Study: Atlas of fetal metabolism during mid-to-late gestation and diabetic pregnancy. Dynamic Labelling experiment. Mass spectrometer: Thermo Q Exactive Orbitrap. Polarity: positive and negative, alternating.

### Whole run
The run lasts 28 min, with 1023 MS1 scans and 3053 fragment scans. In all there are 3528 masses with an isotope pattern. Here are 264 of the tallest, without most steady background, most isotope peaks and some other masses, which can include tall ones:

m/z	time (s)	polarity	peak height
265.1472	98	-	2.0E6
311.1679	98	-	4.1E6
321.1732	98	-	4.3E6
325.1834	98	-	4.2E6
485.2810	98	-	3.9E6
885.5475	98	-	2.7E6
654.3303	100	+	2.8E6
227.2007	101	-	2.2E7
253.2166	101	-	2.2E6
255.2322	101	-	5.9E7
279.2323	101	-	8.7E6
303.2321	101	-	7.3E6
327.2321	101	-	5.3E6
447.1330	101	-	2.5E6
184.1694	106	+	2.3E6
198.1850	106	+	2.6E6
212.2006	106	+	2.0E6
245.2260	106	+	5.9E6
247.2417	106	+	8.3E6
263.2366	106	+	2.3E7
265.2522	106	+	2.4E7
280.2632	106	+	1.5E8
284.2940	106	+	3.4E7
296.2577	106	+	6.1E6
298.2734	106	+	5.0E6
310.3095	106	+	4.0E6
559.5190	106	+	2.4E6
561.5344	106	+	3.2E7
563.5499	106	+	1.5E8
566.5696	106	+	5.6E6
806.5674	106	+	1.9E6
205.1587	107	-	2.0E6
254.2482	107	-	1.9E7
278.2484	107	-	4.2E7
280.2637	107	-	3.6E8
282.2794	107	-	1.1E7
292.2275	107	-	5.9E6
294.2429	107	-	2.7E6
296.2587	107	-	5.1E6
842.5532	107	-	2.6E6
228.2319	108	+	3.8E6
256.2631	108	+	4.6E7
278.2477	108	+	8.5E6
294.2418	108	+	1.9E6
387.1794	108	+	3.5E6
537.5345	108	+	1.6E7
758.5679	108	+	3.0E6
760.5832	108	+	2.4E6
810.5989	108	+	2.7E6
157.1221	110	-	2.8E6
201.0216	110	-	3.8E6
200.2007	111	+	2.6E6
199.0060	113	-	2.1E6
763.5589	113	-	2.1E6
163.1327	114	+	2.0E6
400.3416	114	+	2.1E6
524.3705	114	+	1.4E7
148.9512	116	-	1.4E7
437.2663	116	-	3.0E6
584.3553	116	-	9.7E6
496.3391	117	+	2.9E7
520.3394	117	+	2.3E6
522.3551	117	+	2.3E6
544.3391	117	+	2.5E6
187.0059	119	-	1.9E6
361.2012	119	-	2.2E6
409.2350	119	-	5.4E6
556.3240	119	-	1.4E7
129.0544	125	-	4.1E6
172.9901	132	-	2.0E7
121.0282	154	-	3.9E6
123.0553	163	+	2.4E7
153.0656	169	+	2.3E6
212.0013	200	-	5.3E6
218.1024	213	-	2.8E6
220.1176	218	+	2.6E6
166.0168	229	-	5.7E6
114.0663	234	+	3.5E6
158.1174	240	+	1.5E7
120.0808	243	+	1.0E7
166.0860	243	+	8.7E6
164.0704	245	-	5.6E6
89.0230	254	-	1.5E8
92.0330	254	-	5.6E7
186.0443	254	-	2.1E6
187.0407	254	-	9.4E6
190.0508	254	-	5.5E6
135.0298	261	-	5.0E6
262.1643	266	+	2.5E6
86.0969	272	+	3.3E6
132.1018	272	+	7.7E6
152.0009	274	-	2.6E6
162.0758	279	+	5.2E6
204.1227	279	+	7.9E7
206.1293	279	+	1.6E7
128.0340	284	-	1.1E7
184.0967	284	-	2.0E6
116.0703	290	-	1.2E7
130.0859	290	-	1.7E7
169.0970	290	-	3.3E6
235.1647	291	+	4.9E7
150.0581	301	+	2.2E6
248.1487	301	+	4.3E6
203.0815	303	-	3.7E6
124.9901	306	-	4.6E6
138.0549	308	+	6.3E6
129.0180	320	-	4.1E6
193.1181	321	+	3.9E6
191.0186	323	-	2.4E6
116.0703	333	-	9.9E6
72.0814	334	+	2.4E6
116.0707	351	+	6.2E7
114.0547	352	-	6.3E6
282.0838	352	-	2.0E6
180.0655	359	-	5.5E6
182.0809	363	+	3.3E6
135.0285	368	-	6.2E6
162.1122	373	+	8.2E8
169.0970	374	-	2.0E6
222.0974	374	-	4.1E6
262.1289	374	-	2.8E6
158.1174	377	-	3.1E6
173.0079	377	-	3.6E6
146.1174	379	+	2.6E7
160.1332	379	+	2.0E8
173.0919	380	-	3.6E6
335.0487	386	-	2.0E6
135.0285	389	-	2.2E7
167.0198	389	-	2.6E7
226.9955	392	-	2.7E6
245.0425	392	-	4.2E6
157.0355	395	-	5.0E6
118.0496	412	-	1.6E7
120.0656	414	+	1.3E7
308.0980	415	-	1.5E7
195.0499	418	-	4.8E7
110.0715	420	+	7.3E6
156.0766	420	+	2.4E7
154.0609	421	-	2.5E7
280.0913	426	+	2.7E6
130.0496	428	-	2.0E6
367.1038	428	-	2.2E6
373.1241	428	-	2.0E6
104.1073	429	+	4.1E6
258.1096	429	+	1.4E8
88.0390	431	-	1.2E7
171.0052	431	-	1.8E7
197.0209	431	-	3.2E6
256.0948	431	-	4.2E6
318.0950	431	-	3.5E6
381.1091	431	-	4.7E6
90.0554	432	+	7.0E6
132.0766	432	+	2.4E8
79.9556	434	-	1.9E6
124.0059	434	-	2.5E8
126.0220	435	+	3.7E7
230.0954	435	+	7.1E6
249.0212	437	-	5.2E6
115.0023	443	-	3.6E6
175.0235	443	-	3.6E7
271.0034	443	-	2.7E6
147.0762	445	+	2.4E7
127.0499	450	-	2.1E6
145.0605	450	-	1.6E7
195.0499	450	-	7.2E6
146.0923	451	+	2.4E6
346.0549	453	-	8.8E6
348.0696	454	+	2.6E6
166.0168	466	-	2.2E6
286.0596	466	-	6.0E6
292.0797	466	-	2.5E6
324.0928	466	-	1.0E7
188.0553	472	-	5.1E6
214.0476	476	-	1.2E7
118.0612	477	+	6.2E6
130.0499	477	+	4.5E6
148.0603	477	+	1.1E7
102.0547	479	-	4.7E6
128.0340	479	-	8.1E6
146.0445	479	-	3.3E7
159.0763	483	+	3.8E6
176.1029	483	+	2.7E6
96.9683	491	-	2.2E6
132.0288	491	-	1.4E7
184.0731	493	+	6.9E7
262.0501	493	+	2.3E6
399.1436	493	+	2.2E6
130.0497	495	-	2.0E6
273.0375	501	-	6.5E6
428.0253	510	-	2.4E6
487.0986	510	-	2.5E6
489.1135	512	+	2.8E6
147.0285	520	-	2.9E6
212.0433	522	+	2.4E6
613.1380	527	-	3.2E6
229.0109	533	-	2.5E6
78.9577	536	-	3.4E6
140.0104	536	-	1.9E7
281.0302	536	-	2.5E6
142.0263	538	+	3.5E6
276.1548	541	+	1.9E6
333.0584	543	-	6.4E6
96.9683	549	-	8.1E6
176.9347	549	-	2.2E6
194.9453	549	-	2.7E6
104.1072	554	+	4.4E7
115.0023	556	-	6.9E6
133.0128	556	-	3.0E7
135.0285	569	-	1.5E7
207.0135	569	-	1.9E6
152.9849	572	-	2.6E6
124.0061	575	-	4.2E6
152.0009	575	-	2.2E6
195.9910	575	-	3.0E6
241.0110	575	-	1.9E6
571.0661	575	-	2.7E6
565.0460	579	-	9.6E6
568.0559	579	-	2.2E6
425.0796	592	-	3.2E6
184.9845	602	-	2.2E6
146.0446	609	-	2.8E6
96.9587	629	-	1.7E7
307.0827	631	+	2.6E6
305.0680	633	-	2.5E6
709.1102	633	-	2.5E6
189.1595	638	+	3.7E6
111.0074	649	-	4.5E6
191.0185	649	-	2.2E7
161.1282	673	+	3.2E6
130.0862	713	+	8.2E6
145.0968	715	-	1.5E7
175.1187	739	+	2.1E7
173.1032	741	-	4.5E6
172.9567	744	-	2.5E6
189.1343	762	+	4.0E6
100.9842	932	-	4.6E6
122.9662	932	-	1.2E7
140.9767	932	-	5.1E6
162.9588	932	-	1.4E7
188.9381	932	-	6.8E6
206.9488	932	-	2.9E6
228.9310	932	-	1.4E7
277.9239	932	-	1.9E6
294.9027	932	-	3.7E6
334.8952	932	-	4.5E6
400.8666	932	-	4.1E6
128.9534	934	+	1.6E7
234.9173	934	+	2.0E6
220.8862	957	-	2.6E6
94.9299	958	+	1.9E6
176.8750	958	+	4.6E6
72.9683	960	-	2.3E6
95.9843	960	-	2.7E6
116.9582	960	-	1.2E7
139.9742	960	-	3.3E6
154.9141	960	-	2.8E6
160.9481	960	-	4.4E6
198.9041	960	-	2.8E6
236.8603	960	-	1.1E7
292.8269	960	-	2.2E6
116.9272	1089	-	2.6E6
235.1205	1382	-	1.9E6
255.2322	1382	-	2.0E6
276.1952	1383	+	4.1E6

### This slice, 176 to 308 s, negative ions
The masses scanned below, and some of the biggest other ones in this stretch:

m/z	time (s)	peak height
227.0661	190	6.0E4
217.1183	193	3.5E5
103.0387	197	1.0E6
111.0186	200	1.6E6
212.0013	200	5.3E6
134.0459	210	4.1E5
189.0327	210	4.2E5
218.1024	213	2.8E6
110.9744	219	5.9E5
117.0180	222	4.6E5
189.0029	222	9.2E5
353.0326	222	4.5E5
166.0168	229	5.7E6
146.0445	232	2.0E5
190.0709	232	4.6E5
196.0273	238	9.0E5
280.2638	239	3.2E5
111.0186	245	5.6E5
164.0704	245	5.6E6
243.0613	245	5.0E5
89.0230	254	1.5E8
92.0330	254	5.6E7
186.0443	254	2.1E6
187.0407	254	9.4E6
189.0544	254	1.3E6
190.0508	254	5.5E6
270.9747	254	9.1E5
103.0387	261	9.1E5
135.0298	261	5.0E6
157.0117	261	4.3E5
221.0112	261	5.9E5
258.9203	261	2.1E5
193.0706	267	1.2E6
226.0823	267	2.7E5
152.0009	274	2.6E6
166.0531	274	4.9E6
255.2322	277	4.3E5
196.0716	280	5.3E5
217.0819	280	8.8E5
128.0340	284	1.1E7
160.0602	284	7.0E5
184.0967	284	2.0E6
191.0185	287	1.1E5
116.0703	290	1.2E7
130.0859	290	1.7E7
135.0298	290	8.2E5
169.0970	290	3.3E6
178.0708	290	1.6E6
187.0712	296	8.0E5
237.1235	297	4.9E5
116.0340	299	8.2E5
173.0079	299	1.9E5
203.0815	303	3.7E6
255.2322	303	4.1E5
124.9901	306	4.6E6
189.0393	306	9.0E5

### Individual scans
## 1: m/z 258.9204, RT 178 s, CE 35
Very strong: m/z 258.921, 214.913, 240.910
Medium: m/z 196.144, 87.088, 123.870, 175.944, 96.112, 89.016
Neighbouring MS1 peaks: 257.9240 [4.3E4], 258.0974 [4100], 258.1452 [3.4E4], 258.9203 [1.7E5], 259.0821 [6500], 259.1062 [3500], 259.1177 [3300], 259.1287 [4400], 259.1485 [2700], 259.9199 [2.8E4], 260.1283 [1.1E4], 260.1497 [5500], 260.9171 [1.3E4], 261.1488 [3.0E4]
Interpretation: Reads as inorganic or metal-containing ion.

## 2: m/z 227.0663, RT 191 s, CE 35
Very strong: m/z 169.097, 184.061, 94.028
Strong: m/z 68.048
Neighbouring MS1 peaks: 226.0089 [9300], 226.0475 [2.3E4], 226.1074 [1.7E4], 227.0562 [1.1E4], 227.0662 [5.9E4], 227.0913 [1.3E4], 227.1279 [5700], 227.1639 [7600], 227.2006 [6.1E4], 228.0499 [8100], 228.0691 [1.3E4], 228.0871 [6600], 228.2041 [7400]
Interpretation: Ion formula C9H11N2O5-; adduct and structure open. The spectrum may be mixed.

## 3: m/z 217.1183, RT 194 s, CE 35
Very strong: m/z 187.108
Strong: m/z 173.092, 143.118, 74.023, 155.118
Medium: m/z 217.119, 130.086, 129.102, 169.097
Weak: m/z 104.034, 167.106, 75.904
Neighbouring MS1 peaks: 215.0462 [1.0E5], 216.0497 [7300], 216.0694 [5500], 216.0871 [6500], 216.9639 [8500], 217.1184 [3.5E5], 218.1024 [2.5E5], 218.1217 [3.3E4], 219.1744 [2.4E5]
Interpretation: Precursor loses CH2O to 187.108, C2H2O3 to 143.118. No confident formula. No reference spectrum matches.

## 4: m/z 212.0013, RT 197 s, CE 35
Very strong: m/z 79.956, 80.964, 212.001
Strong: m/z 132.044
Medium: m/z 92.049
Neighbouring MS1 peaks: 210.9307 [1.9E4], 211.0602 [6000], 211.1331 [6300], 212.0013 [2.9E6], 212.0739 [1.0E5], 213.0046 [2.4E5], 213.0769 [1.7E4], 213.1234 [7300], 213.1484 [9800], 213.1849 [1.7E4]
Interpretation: Ion formula C8H6NO4S-; adduct and structure open. A better scan would help confirm this.

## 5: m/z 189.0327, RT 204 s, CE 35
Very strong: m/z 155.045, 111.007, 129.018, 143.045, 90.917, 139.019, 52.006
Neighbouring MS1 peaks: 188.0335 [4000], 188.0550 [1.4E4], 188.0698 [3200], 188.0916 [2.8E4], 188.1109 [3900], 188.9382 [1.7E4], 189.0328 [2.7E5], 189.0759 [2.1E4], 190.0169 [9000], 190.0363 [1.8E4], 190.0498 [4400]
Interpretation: Ion formula C6H9N2O3S-; adduct and structure open. A better scan would help confirm this.

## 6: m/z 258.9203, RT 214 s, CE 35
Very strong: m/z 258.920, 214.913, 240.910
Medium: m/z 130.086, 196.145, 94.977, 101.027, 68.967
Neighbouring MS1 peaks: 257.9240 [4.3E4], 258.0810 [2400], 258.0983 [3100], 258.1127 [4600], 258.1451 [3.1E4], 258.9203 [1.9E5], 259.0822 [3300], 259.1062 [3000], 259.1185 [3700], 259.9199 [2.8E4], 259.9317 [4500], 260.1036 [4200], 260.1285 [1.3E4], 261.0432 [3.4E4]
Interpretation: Reads as inorganic or metal-containing ion.

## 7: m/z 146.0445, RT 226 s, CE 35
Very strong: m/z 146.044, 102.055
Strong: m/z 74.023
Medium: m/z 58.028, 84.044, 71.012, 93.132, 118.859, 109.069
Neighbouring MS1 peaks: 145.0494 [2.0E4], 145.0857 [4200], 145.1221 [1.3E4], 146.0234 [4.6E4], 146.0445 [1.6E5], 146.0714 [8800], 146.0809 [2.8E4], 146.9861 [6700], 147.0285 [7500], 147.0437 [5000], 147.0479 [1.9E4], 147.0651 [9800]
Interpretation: Precursor loses CO2 to 102.055, C2H5NO2 to 71.012. No confident formula. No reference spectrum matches.

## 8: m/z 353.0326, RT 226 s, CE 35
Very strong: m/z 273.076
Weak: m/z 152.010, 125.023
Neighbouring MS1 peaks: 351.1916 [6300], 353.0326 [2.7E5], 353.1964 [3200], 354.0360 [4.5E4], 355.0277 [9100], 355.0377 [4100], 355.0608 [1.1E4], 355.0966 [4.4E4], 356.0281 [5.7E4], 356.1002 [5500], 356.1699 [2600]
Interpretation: C15H13O8S-; most likely C15H14O8S as [M-H]-. No structure assigned. A better scan would help confirm this.
Fragment ions: 273.076 = C15H13O5-
Chance of each structure for C15H14O8S [M-H]-: CC(C(=O)c1c(O)cc(O)cc1O)c1ccc(OS(=O)(=O)O)cc1 9% | Dihydronaringenin-O-sulphate, O=C(CCc1ccc(OS(=O)(=O)O)cc1)c1c(O)cc(O)cc1O 3% | something else 88%

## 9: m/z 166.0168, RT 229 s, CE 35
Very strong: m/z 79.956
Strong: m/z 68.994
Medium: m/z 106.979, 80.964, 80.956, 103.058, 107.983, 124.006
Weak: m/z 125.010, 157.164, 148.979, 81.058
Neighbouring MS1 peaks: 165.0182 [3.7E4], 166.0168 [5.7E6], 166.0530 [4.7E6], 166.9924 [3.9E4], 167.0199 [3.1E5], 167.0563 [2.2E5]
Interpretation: Reads as inorganic or metal-containing ion.

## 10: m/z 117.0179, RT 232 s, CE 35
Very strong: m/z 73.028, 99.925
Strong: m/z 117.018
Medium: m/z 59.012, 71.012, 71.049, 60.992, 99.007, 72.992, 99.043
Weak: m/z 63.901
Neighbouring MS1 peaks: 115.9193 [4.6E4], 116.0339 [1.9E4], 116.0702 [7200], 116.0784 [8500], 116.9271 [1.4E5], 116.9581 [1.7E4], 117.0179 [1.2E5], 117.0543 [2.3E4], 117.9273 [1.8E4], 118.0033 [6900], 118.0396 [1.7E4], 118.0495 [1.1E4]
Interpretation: Precursor loses CO2 to 73.028. No confident formula. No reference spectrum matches. The spectrum may be mixed.

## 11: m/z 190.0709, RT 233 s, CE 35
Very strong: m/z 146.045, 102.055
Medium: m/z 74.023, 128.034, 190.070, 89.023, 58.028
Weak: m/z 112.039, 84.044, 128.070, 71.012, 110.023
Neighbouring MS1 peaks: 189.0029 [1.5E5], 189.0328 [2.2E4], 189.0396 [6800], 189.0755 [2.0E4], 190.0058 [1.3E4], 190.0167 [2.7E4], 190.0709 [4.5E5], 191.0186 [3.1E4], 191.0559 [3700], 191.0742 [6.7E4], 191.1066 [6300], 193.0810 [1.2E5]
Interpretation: Tentative composition C7H12NO5-. This spectrum alone may not be enough to confirm it.

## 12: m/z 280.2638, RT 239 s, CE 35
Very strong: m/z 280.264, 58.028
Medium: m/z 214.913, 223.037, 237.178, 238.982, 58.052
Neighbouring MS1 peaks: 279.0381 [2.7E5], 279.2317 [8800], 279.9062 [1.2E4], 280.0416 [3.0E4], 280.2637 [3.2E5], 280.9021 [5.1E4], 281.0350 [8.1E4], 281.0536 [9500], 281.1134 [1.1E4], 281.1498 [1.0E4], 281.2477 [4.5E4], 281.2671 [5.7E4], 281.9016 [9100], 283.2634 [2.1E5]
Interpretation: Tentative composition C18H34NO-.

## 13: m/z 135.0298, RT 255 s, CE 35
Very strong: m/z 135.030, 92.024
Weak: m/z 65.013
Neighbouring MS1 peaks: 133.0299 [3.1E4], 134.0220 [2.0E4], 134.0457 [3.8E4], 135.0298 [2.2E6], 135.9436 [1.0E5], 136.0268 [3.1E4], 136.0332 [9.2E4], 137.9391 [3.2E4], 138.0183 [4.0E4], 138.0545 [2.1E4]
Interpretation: Tentative composition C4H7O5-. This ion alone may not settle the call.

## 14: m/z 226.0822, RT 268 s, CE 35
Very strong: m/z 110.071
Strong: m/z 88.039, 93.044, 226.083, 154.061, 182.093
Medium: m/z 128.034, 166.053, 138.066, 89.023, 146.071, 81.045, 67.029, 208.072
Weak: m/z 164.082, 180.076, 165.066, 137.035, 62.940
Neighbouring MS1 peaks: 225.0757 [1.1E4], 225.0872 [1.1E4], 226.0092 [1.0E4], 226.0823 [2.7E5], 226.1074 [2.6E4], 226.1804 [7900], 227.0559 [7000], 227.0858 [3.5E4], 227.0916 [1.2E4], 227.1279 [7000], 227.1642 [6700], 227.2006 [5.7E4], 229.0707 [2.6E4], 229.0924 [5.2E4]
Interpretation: C9H12N3O4-; most likely C9H13N3O4 as [M-H]-. No structure assigned.

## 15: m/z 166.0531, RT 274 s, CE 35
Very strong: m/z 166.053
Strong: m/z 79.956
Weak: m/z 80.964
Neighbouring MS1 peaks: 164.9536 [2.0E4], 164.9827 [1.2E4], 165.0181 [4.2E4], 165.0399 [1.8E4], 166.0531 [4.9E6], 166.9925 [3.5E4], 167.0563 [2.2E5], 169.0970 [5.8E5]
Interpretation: Reads as inorganic or metal-containing ion. A better scan would help confirm this.

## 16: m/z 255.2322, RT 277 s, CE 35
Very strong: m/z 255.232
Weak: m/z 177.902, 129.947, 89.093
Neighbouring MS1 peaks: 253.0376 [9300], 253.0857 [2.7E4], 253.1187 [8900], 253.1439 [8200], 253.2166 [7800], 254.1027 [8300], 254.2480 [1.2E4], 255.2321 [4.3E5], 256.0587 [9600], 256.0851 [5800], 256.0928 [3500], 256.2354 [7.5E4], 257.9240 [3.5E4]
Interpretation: Tentative composition C16H31O2-.

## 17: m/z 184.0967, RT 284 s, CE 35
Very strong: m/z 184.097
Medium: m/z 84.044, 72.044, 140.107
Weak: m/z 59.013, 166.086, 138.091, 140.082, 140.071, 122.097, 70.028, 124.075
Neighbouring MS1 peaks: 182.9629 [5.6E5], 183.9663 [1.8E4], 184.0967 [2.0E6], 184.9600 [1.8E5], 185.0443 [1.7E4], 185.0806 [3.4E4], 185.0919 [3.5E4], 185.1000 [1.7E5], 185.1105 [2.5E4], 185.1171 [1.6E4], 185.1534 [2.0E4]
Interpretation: Precursor loses H2O to 166.086, CO2 to 140.107, CH2O2 to 138.091. No confident formula. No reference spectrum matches.

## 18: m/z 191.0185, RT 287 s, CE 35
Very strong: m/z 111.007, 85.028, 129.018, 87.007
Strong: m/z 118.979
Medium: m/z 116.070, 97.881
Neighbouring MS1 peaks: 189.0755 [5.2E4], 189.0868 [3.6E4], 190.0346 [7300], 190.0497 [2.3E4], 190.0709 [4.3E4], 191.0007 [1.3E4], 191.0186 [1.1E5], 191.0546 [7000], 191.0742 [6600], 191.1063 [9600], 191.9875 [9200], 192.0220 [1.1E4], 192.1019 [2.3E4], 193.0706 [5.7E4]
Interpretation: C6H7O7-; most likely C6H8O7 as [M-H]-. No structure assigned.

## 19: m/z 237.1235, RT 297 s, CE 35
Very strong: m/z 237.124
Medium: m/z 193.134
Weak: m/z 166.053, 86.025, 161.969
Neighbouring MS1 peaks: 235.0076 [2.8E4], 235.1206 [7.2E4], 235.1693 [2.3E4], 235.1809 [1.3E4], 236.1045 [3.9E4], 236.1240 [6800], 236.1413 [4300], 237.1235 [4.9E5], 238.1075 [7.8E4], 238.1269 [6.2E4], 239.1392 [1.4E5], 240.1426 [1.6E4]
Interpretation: Ion formula C12H17N2O3-; adduct and structure open. A better scan would help confirm this.

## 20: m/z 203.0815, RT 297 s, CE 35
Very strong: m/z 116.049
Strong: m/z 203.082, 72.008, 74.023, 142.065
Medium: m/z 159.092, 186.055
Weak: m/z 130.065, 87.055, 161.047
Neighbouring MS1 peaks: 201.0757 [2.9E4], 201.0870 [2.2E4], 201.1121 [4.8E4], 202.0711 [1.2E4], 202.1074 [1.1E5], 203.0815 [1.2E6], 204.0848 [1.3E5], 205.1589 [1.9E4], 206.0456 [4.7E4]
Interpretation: Tentative composition C11H11N2O2-. This spectrum alone may not be enough to confirm it.

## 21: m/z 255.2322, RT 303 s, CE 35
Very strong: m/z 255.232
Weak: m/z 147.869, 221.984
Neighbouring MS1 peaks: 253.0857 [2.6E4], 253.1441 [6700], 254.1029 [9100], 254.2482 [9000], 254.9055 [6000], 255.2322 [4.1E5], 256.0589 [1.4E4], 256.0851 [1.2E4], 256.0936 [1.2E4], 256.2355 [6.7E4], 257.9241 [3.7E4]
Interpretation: Tentative composition C16H31O2-. A better scan would help confirm this.

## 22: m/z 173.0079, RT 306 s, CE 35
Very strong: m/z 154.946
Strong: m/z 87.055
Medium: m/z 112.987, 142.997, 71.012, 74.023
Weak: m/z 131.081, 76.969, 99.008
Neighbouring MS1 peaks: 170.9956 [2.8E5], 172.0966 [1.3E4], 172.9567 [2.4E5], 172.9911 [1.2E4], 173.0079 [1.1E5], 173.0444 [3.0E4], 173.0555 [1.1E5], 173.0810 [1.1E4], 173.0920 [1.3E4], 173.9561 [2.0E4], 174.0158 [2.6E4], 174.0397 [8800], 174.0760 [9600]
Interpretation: Ion formula C6H5O6-; adduct and structure open. Some main peaks are unassigned, so the spectrum may be mixed. The spectrum may be mixed.

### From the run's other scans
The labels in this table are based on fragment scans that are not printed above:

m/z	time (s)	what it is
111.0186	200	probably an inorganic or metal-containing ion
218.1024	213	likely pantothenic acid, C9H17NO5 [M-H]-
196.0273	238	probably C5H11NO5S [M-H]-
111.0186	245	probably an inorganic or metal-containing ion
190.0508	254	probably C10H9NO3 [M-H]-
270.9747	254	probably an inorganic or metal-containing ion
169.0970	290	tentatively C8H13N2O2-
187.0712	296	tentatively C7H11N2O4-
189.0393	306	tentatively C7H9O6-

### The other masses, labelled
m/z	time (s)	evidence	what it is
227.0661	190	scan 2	probably C9H11N2O5- (the spectrum may be mixed)
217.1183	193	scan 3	unknown
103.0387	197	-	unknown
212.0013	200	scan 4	probably C8H6NO4S-
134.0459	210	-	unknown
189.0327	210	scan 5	probably C6H9N2O3S-
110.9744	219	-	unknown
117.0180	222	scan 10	unknown
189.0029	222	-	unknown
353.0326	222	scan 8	probably C15H14O8S [M-H]-
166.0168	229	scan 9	probably an inorganic or metal-containing ion
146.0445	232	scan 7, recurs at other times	unknown (perhaps background, or a peak's tail)
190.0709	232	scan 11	tentatively C7H12NO5-
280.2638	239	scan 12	tentatively C18H34NO-
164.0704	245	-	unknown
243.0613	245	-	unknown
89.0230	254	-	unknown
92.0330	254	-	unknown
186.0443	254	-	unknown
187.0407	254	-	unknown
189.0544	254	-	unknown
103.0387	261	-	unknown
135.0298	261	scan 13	tentatively C4H7O5-
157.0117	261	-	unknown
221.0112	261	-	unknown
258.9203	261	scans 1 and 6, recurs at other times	probably an inorganic or metal-containing ion (perhaps background, or a peak's tail)
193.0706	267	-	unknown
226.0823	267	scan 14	probably C9H13N3O4 [M-H]-
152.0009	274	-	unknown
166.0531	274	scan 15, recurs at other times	probably an inorganic or metal-containing ion (perhaps background, or a peak's tail)
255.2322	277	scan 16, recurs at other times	tentatively C16H31O2- (perhaps background, or a peak's tail)
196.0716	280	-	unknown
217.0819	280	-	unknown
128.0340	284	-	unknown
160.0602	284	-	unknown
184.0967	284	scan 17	unknown
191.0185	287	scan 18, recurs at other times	probably C6H8O7 [M-H]- (perhaps background, or a peak's tail)
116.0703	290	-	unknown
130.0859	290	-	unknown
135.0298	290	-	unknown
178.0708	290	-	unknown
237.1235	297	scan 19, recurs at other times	probably C12H17N2O3- (perhaps background, or a peak's tail)
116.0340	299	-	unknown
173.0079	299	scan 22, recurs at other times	probably C6H5O6- (the spectrum may be mixed) (perhaps background, or a peak's tail)
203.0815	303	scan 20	tentatively C11H11N2O2-
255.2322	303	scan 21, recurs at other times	tentatively C16H31O2- (perhaps background, or a peak's tail)
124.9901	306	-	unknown